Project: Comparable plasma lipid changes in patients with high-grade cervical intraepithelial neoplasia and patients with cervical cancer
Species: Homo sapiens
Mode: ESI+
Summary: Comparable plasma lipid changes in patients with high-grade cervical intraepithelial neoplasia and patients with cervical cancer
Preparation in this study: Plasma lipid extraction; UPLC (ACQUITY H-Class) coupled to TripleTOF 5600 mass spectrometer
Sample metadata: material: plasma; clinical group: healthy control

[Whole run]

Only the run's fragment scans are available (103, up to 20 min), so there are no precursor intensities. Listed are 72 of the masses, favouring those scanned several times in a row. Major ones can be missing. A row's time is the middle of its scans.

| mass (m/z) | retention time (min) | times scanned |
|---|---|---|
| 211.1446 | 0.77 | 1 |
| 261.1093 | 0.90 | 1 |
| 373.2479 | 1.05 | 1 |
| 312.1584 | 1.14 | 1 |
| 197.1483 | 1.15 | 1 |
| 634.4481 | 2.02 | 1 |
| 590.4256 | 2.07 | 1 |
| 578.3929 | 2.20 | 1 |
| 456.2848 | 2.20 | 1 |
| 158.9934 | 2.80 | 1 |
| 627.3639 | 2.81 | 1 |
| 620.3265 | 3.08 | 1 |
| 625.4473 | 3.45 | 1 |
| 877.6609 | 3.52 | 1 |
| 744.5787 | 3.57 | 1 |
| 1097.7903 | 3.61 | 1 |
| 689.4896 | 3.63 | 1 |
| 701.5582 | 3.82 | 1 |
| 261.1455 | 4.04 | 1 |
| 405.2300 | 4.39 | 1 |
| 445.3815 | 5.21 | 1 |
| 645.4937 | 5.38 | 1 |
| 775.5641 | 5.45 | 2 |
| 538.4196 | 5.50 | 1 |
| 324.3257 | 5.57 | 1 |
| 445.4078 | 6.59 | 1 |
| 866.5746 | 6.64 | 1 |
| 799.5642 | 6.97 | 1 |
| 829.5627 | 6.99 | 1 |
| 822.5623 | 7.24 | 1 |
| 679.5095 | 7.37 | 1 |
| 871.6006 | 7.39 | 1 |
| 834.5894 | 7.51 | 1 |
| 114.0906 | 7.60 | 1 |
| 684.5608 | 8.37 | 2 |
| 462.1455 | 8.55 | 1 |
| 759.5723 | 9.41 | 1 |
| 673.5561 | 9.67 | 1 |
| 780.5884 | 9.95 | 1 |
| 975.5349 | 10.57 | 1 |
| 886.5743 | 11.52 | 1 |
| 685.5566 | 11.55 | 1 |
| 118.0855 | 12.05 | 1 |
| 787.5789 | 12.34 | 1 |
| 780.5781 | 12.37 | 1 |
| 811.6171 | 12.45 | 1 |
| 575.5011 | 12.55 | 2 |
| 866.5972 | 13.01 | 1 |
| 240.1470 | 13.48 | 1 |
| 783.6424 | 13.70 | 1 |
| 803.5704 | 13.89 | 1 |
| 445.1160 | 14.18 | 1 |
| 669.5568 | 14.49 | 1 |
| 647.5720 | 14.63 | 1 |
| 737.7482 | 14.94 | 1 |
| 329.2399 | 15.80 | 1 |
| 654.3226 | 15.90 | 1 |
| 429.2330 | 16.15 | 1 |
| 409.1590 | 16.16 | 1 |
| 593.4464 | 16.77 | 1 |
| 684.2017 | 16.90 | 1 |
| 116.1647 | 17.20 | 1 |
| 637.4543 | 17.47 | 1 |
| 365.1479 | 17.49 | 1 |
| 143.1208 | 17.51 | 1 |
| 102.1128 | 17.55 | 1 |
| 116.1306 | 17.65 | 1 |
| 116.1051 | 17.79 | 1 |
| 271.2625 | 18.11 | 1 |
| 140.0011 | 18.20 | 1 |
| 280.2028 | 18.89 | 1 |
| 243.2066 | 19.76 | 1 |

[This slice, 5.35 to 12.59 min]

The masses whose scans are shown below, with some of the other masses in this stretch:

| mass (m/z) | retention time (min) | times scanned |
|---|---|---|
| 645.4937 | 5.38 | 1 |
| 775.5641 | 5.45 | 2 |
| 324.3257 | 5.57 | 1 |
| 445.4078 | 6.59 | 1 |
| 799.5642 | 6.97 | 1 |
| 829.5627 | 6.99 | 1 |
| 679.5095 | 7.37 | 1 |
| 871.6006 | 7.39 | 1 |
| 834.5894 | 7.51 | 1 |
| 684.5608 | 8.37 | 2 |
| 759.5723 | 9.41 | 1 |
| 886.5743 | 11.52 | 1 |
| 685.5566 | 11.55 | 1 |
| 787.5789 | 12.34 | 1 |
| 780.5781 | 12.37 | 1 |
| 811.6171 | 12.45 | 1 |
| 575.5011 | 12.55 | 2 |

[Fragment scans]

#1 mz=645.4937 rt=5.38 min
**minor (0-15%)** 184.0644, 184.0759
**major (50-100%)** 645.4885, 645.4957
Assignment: Likely the lipid SM 30:2;O2 (C35H69N2O6P, [M+H]+).
Peak assignments:
- 184.0759 = C12H10NO+
- 645.4957 = precursor

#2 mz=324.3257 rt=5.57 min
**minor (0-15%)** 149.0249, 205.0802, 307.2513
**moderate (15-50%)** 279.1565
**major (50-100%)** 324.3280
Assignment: Best ion formula, uncertain: C21H42NO+. This spectrum alone may not be enough to confirm it.

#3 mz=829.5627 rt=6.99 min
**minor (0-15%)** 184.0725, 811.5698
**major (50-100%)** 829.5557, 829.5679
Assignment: Best ion formula, uncertain: C48H79NO8P+. The selected precursor is its M+1 isotope peak.

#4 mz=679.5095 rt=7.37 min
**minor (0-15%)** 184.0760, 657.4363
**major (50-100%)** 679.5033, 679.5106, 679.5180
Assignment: Likely the lipid PC 28:0 (C36H72NO8P, [M+H]+). The selected precursor is its M+1 isotope peak.

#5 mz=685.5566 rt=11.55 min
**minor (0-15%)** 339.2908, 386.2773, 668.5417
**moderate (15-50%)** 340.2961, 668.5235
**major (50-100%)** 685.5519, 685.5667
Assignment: Best ion formula, uncertain: C42H73N2O5+. This scan alone may not settle the call.
Peak assignments:
- 339.2908 = C21H39O3+
- 668.5235 = C42H70NO5+ (NH3 lost)
- 685.5519 = precursor

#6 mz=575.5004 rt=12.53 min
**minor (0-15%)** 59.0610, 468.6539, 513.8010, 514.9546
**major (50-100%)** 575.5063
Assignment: Reads as inorganic or metal-containing ion.

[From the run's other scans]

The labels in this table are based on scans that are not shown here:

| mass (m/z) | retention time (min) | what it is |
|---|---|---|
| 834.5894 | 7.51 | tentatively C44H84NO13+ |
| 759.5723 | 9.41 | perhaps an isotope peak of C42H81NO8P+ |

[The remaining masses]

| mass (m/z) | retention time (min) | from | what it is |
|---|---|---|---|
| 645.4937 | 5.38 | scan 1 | likely SM 30:2;O2, C35H69N2O6P [M+H]+ |
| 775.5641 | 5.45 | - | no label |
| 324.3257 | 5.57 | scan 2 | tentatively C21H42NO+ |
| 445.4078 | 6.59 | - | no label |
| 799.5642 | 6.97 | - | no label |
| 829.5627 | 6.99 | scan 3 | perhaps an isotope peak of C48H79NO8P+ |
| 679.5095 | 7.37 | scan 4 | perhaps an isotope peak of C36H73NO8P+ |
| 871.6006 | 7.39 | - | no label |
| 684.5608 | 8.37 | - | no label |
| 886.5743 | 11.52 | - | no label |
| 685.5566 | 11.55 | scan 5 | tentatively C42H73N2O5+ |
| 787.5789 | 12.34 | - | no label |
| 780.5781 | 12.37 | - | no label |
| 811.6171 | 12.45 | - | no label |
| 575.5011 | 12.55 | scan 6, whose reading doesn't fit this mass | no label |